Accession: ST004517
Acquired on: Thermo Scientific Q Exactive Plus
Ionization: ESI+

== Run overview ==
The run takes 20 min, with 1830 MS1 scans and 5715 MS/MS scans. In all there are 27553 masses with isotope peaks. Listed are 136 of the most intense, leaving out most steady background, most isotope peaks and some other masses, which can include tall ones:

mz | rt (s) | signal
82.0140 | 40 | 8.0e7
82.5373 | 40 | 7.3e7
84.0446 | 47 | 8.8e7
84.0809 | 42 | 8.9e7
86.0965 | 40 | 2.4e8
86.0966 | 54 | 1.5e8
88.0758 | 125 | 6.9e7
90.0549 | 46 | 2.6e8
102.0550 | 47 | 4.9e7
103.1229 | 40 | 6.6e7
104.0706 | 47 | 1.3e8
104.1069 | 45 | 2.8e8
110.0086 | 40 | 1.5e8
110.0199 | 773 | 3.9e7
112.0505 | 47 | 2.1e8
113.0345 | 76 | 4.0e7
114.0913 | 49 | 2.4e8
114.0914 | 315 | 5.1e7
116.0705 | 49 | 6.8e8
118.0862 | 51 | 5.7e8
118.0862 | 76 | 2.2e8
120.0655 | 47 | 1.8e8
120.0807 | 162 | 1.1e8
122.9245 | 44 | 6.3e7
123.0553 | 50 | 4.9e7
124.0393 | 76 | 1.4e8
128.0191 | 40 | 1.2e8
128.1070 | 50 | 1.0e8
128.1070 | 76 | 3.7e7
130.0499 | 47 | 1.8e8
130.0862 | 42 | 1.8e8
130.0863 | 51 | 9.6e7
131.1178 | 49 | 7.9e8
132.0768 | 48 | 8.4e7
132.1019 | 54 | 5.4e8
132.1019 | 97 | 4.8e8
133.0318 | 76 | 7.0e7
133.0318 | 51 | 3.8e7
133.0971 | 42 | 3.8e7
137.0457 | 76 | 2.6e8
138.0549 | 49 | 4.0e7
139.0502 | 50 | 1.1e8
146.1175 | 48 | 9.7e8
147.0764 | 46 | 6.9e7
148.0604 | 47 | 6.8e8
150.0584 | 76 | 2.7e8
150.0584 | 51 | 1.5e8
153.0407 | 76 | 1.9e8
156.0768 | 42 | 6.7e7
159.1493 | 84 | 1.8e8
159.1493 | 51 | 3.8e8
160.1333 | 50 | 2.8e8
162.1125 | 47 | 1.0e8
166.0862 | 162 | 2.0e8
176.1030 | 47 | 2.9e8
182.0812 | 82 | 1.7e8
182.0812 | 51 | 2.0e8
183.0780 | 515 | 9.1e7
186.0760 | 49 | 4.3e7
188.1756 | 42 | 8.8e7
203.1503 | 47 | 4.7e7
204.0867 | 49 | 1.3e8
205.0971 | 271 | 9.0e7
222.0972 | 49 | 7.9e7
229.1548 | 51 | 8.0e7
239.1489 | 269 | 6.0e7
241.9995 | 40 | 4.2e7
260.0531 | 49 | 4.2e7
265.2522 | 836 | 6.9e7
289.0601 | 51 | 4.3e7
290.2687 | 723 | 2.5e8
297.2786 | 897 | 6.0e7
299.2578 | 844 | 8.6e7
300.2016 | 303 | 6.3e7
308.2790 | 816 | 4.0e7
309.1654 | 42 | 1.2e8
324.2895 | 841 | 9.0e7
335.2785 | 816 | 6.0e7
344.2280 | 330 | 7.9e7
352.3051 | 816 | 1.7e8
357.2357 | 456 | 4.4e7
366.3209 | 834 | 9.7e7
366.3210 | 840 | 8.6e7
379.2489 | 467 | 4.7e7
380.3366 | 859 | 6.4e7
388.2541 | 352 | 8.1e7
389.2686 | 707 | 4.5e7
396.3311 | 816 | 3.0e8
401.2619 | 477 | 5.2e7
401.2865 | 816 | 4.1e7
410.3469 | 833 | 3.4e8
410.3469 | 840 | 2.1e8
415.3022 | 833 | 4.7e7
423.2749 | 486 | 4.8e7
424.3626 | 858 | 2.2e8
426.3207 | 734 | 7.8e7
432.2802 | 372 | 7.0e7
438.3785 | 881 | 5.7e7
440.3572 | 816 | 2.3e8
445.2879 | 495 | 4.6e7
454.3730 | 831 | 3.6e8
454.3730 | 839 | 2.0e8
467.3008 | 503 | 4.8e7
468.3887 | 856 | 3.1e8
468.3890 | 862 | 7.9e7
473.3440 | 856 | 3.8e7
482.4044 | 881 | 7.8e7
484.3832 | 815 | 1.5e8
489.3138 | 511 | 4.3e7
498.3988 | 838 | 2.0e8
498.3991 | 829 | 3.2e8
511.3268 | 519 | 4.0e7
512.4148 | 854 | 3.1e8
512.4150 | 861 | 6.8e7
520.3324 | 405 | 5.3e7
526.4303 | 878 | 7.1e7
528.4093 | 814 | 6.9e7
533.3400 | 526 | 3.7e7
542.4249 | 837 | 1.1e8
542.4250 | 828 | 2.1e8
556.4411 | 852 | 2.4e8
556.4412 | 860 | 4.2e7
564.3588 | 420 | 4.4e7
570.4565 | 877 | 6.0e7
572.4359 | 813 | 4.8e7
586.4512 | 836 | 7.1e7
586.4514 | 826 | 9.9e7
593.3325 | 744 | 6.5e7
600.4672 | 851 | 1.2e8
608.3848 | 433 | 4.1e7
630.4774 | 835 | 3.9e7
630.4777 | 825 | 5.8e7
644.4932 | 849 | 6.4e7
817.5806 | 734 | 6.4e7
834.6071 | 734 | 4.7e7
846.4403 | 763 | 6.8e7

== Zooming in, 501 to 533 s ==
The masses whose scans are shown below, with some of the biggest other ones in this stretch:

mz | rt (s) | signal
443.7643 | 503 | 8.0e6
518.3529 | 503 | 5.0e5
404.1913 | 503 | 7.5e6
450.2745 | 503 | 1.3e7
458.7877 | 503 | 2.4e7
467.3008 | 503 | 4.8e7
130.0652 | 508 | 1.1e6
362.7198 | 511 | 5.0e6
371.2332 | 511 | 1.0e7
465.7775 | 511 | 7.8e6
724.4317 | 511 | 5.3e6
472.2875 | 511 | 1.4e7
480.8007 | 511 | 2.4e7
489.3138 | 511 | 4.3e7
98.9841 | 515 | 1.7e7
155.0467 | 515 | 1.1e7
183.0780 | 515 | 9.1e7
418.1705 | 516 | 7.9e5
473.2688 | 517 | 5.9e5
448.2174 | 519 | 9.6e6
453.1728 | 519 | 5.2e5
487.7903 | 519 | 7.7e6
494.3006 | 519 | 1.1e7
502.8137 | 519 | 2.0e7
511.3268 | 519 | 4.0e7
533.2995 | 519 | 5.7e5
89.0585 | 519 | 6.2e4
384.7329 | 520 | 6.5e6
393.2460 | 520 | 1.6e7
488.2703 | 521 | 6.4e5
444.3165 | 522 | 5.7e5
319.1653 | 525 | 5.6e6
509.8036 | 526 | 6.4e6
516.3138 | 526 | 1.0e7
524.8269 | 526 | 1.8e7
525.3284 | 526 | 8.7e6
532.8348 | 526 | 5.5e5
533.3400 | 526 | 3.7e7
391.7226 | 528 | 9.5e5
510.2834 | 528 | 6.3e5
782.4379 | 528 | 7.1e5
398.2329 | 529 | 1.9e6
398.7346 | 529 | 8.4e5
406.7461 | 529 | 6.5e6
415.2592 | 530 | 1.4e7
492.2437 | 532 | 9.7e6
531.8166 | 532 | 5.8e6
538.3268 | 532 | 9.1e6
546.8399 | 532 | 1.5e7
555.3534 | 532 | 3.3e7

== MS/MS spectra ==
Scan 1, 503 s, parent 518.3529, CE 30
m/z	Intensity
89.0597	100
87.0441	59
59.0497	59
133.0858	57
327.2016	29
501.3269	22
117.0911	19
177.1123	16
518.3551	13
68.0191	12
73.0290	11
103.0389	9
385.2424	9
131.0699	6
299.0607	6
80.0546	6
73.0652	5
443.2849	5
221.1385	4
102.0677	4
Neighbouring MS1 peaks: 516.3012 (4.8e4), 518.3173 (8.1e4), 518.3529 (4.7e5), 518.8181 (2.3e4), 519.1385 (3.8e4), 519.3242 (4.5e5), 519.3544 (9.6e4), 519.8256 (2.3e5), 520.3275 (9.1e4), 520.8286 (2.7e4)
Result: Likely formula C23H48O11 ([M+NH4]+, ion C23H52NO11+). Class: Organooxygen compounds.
Assigned peaks:
  59.0497: C3H7O+
  73.0290: C3H5O2+
  73.0652: C4H9O+
  87.0441: C4H7O2+
  89.0597: C4H9O2+
  103.0389: C4H7O3+
  117.0911: C6H13O2+
  131.0699: C6H11O3+
  177.1123: C8H17O4+
  221.1385: C10H21O5+
  327.2016: C14H31O8+
  385.2424: C17H37O9+
  443.2849: C20H43O10+
  501.3269: C23H49O11+
  518.3551: C23H52NO11+ precursor
Ranked candidates for C23H48O11 [M+NH4]+:
  CC(CO)OCC(C)OCC(C)OCCOCCOCCOCCOCCOCCOCCO (in silico) 0.16
  none of these 0.84

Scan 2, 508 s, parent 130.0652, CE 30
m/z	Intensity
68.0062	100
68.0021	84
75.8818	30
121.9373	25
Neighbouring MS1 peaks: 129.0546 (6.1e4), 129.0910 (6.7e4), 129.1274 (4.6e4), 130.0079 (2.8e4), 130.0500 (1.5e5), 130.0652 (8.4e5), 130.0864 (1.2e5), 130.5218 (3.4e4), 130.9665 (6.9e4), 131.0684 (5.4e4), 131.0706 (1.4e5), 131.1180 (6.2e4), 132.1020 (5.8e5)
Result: Tentative composition C9H8N+. Some main peaks are unassigned, so the spectrum may be mixed.

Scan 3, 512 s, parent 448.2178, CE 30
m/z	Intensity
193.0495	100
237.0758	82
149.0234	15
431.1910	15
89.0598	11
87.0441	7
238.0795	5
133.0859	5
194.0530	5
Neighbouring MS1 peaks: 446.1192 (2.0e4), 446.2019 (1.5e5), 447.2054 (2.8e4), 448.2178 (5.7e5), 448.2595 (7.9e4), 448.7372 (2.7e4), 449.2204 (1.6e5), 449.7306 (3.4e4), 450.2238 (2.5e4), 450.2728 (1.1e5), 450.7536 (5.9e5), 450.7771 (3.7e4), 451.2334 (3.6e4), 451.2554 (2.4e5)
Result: [M+NH4]+ of C20H30O10; a weak lead is O=C(OCCOCCOCCO)c1ccc(C(=O)OCCOCCOCCO)cc1 or something close to it. Class: Benzene and substituted derivatives.
Assigned peaks:
  87.0441: C4H7O2+
  89.0598: C4H9O2+
  149.0234: C8H5O3+
  193.0495: C10H9O4+
  237.0758: C12H13O5+
  431.1910: C20H31O10+
Ranked candidates for C20H30O10 [M+NH4]+:
  O=C(OCCOCCOCCO)c1ccc(C(=O)OCCOCCOCCO)cc1 0.18
  O=C(OCCOCCOCCO)c1ccccc1C(=O)OCCOCCOCCO 0.15
  none of these 0.67

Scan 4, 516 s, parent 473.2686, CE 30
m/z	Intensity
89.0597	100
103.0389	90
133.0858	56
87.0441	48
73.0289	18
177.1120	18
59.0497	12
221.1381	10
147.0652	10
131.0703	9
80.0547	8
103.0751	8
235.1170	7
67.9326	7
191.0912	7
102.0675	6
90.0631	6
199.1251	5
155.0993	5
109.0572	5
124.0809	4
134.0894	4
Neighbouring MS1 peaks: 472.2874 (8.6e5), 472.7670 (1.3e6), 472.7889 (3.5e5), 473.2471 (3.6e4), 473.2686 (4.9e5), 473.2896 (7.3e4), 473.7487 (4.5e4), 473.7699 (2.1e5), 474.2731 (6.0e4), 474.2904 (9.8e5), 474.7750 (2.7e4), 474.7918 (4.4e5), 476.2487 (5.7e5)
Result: Low-mass fragments fit 147.0652 C6H11O4+, 131.0703 C6H11O3+, 103.0389 C4H7O3+, 89.0597 C4H9O2+, 87.0441 C4H7O2+, 73.0289 C3H5O2+, 59.0497 C3H7O+. Often a marker: 89.0597 (polyethylene glycol unit); isomers are possible. The spectrum may be mixed.

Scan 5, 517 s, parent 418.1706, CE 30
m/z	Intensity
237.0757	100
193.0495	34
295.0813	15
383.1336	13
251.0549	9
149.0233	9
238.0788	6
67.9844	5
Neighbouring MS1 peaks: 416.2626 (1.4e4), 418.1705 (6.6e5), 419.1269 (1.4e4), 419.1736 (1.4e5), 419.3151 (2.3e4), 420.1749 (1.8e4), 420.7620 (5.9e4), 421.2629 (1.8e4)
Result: Likely formula C18H24O10 ([M+NH4]+, ion C18H28NO10+). Class: Benzene and substituted derivatives.
Assigned peaks:
  149.0233: C8H5O3+
  193.0495: C10H9O4+
  237.0757: C12H13O5+
  383.1336: C18H23O9+

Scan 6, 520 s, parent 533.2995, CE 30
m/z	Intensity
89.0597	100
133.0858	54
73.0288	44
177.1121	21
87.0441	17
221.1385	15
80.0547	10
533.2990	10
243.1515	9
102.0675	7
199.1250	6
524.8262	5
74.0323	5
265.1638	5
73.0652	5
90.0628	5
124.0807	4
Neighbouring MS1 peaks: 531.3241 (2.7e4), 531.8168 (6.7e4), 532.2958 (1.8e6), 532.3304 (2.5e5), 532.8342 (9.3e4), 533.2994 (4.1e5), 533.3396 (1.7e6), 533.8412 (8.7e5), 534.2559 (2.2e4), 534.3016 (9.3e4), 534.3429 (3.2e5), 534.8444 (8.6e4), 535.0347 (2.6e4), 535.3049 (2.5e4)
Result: Tentative composition C22H46NO13+. Class: Carboxylic acids and derivatives. The selected precursor is its M+1 isotope peak. The spectrum may be mixed.

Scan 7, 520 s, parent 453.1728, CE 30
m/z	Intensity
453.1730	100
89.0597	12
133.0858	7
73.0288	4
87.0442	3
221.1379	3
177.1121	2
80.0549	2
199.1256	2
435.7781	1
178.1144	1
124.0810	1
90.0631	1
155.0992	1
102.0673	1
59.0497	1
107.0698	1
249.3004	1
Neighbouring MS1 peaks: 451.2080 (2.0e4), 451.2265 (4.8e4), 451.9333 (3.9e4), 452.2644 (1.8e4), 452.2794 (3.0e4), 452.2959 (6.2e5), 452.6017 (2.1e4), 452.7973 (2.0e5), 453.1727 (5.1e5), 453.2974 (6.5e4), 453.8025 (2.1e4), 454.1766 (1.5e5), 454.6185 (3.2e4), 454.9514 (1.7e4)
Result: Comes out with scan 3, and together they fit one molecule, C20H30O10, as [M+NH4]+ there and [M+Na]+ here. So this ion is probably C20H30NaO10+.
Assigned peaks:
  59.0497: C3H7O+
  73.0288: C3H5O2+
  87.0442: C4H7O2+
  89.0597: C4H9O2+
  107.0698: C4H11O3+
  177.1121: C8H17O4+
  221.1379: C10H21O5+
  453.1730: C20H30NaO10+ precursor

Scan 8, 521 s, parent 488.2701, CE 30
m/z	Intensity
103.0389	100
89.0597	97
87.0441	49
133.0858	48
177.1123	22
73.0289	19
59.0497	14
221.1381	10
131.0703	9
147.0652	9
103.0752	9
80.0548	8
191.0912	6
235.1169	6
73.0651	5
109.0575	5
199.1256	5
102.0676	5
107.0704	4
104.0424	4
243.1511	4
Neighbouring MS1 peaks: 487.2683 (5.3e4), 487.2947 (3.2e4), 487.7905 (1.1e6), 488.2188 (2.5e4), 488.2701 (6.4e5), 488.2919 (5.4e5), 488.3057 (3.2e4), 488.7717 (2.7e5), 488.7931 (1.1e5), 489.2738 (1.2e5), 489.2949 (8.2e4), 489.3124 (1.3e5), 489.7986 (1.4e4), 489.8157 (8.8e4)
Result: Likely formula C20H38O12 ([M+NH4]+, ion C20H42NO12+). Class: Carboxylic acids and derivatives.
Assigned peaks:
  59.0497: C3H7O+
  73.0289: C3H5O2+
  73.0651: C4H9O+
  87.0441: C4H7O2+
  89.0597: C4H9O2+
  103.0389: C4H7O3+
  103.0752: C5H11O2+
  107.0704: C4H11O3+
  131.0703: C6H11O3+
  147.0652: C6H11O4+
  177.1123: C8H17O4+
  191.0912: C8H15O5+
  221.1381: C10H21O5+
  235.1169: C10H19O6+
Ranked candidates for C20H38O12 [M+NH4]+:
  COC(=O)CCOCCOCCOCCOCCOCCOCCOCCOCC(=O)O 0.14
  CC(=O)OCCOCCOCCOCCOCCOCCOCCOCCOCC(=O)O 0.14
  O=CCOCCOCCOCCOCCOCCOCCOCCOCCOCC(=O)O (in silico) 0.03
  none of these 0.69

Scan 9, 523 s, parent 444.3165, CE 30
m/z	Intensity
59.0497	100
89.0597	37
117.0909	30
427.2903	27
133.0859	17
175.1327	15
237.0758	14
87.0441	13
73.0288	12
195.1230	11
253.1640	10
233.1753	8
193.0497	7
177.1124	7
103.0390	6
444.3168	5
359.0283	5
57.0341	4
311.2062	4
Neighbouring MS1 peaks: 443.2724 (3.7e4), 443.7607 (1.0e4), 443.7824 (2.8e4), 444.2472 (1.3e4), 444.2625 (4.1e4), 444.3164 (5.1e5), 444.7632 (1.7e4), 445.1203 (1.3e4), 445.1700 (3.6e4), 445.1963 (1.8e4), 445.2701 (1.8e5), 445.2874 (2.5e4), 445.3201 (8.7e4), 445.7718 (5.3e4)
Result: Likely formula C20H42O9 ([M+NH4]+, ion C20H46NO9+). Class: Organooxygen compounds.
Assigned peaks:
  57.0341: C3H5O+
  59.0497: C3H7O+
  73.0288: C3H5O2+
  87.0441: C4H7O2+
  89.0597: C4H9O2+
  103.0390: C4H7O3+
  117.0909: C6H13O2+
  175.1327: C9H19O3+
  177.1124: C8H17O4+
  195.1230: C8H19O5+
  233.1753: C12H25O4+
  253.1640: C11H25O6+
  311.2062: C14H31O7+
  427.2903: C20H43O9+
  444.3168: C20H46NO9+ precursor
Ranked candidates for C20H42O9 [M+NH4]+:
  CC(CO)OCC(C)OCC(C)OCC(C)OCCOCCOCCOCCO (in silico) 0.17
  CC(O)COC(C)COC(C)COC(C)COCCOCCOCCOCCO (in silico) 0.03
  none of these 0.80

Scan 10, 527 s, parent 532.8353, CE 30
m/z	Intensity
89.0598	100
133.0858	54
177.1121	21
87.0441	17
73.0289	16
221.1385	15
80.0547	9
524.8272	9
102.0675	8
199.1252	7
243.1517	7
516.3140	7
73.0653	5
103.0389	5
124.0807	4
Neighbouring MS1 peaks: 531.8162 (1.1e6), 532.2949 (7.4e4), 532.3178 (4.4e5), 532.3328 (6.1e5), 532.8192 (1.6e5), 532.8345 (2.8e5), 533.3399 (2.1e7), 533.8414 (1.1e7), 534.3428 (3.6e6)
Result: Low-mass fragments fit 89.0598 C4H9O2+, 87.0441 C4H7O2+, 73.0289 C3H5O2+. Often a marker: 89.0598 (polyethylene glycol unit); isomers are possible. The spectrum may be mixed.

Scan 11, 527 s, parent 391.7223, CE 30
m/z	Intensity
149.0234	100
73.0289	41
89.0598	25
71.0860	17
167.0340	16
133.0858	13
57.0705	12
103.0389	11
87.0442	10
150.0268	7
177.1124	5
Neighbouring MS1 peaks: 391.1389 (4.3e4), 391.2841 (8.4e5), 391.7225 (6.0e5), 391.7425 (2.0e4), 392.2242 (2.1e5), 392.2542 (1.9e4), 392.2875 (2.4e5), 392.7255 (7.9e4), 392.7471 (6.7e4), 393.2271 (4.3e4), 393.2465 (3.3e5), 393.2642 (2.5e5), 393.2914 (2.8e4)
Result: Low-mass fragments fit 103.0389 C4H7O3+, 89.0598 C4H9O2+, 87.0442 C4H7O2+, 73.0289 C3H5O2+, 71.0860 C5H11+, 57.0705 C4H9+. Often a marker: 89.0598 (polyethylene glycol unit); isomers are possible. The spectrum may be mixed.

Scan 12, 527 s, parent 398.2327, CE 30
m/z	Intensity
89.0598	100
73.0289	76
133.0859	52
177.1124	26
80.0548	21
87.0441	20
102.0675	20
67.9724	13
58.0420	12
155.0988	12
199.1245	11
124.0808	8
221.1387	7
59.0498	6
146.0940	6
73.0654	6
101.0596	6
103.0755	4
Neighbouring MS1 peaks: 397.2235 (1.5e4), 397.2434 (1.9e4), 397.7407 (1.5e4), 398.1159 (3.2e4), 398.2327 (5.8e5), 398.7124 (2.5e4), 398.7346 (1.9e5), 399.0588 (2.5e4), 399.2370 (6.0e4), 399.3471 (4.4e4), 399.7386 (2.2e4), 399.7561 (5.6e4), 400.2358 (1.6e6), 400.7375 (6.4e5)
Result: Low-mass fragments fit 101.0596 C5H9O2+, 89.0598 C4H9O2+, 87.0441 C4H7O2+, 73.0654 C4H9O+, 73.0289 C3H5O2+, 59.0498 C3H7O+. Often a marker: 89.0598 (polyethylene glycol unit); isomers are possible.

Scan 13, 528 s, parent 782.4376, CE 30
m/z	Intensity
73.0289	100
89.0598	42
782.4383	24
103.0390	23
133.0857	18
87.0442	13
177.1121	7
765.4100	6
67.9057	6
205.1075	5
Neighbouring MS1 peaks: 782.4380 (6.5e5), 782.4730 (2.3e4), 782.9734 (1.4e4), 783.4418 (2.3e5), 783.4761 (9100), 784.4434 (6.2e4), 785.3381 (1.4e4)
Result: Low-mass fragments fit 103.0390 C4H7O3+, 89.0598 C4H9O2+, 87.0442 C4H7O2+, 73.0289 C3H5O2+. Often a marker: 89.0598 (polyethylene glycol unit); isomers are possible.

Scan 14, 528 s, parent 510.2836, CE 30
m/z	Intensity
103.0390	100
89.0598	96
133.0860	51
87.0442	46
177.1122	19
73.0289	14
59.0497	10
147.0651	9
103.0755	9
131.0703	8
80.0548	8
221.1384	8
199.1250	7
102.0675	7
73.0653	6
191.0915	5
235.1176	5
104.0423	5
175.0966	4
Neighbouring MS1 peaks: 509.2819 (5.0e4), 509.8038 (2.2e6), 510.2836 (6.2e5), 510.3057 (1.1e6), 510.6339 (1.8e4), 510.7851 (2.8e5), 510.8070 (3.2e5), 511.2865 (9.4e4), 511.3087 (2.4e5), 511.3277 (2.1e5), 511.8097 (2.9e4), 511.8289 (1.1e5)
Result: Candidate ion formulas, none certain: C23H45NO9P+ 0.58; C30H40NO6+ 0.14. If right, neutral C23H44NO9P, [M+H]+. Assuming C23H45NO9P+: fragment formulas: 235.1176 C10H19O6+, 221.1384 C10H21O5+, 191.0915 C8H15O5+, 177.1122 C8H17O4+, 175.0966 C8H15O4+, 147.0651 C6H11O4+, 131.0703 C6H11O3+, 103.0755 C5H11O2+, 103.0390 C4H7O3+, 89.0598 C4H9O2+, 87.0442 C4H7O2+, 73.0653 C4H9O+, 73.0289 C3H5O2+, 59.0497 C3H7O+. The spectrum may be mixed.

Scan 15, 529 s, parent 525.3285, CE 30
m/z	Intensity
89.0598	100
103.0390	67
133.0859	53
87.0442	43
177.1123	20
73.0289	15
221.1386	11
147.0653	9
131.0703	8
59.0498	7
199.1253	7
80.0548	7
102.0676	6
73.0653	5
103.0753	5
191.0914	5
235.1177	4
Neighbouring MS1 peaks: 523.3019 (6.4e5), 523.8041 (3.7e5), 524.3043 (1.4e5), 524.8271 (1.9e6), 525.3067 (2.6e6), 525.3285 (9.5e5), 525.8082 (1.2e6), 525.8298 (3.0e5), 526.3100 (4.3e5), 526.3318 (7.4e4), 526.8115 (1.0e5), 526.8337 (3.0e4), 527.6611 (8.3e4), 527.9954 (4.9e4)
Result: Tentative composition C26H45N4O7+. Another ion of the same compound would help confirm this. The spectrum may be mixed.
Assigned peaks:
  59.0498: C3H7O+
  73.0289: C3H5O2+
  73.0653: C4H9O+
  87.0442: C4H7O2+
  103.0390: C4H7O3+
  103.0753: C5H11O2+
  131.0703: C6H11O3+
  147.0653: C6H11O4+
  191.0914: C8H15O5+
  235.1177: C10H19O6+

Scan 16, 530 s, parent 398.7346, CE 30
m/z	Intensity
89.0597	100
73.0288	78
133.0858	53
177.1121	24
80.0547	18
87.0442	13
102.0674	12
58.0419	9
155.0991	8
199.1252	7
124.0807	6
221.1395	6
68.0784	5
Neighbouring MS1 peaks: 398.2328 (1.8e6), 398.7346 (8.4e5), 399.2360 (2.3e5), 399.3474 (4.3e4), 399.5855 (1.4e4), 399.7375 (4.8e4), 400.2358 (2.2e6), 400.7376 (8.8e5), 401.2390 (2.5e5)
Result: Low-mass fragments fit 89.0597 C4H9O2+, 87.0442 C4H7O2+, 73.0288 C3H5O2+. Often a marker: 89.0597 (polyethylene glycol unit); isomers are possible. The spectrum may be mixed.

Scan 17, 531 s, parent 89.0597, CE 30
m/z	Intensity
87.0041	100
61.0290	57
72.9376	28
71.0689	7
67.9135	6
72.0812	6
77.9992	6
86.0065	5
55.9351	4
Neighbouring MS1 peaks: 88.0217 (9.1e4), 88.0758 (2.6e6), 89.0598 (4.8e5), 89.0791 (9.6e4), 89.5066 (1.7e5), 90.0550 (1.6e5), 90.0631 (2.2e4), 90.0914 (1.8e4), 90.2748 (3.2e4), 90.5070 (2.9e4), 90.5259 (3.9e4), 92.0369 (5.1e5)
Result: Tentative composition C4H9O2+. Possibly formed in the source. Some main peaks are unassigned, so the spectrum may be mixed.

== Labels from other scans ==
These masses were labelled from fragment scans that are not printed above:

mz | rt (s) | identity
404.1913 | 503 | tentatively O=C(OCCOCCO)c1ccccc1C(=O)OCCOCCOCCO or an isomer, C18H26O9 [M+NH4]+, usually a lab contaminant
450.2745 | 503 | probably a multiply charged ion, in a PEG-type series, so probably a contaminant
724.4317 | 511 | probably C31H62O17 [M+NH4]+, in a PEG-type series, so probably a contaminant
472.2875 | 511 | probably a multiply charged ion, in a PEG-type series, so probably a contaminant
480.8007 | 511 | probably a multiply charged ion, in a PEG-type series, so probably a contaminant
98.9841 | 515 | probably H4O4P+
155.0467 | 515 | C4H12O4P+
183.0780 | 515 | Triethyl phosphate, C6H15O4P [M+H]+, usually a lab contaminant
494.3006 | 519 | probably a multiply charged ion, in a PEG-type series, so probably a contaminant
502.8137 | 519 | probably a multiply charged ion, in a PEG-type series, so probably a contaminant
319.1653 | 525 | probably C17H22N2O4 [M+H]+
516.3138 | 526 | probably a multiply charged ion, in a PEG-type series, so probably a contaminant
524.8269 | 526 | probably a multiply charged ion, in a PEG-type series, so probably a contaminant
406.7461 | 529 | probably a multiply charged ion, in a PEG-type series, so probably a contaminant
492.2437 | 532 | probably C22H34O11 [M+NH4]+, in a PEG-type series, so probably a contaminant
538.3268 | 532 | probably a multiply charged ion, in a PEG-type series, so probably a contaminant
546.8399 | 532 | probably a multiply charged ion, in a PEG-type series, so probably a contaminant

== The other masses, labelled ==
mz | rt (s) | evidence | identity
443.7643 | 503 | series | likely an ethoxylated polymer, in a series 44.026 Da apart in neutral mass
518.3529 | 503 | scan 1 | probably C23H48O11 [M+NH4]+
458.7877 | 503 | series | likely an ethoxylated polymer, in a series 44.026 Da apart in neutral mass
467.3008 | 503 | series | likely an ethoxylated polymer, in a series 44.026 Da apart in neutral mass
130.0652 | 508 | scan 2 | tentatively C9H8N+ (the spectrum may be mixed)
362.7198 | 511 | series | likely an ethoxylated polymer, in a series 44.026 Da apart in neutral mass
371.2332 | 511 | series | likely an ethoxylated polymer, in a series 44.026 Da apart in neutral mass
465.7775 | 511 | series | likely an ethoxylated polymer, in a series 44.026 Da apart in neutral mass
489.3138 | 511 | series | likely an ethoxylated polymer, in a series 44.026 Da apart in neutral mass
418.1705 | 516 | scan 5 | probably C18H24O10 [M+NH4]+
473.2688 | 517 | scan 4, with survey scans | probably an isotope peak of 472.7671
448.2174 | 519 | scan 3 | tentatively O=C(OCCOCCOCCO)c1ccc(C(=O)OCCOCCOCCO)cc1 or an isomer, C20H30O10 [M+NH4]+, usually a lab contaminant
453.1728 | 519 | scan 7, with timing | probably [M+Na]+ of the molecule that gives 448.2174 (tentatively O=C(OCCOCCOCCO)c1ccc(C(=O)OCCOCCOCCO)cc1 or an isomer), usually a lab contaminant
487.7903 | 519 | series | likely an ethoxylated polymer, in a series 44.026 Da apart in neutral mass
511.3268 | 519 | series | likely an ethoxylated polymer, in a series 44.026 Da apart in neutral mass
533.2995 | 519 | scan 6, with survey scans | probably an isotope peak of 532.2958
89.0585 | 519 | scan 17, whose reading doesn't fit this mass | unknown
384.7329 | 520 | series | likely an ethoxylated polymer, in a series 44.026 Da apart in neutral mass
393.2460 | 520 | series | likely an ethoxylated polymer, in a series 44.026 Da apart in neutral mass
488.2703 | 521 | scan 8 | probably C20H38O12 [M+NH4]+
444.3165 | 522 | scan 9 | probably C20H42O9 [M+NH4]+
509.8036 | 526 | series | likely an ethoxylated polymer, in a series 44.026 Da apart in neutral mass
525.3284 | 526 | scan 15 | tentatively C26H45N4O7+ (the spectrum may be mixed)
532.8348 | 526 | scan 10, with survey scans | probably an isotope peak of 532.3328
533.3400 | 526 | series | likely an ethoxylated polymer, in a series 44.026 Da apart in neutral mass
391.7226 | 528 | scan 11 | unknown
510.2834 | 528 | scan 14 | unknown
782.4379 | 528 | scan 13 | unknown
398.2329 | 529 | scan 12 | unknown
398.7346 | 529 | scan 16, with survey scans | probably an isotope peak of 398.2329
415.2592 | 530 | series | likely an ethoxylated polymer, in a series 44.026 Da apart in neutral mass
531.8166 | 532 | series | likely an ethoxylated polymer, in a series 44.026 Da apart in neutral mass
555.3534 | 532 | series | likely an ethoxylated polymer, in a series 44.026 Da apart in neutral mass

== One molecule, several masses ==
- At 519 s, 2 masses probably come from one molecule, tentatively O=C(OCCOCCOCCO)c1ccc(C(=O)OCCOCCOCCO)cc1 or an isomer (C20H30O10), usually a lab contaminant: 448.2174 [M+NH4]+ and 453.1728 [M+Na]+.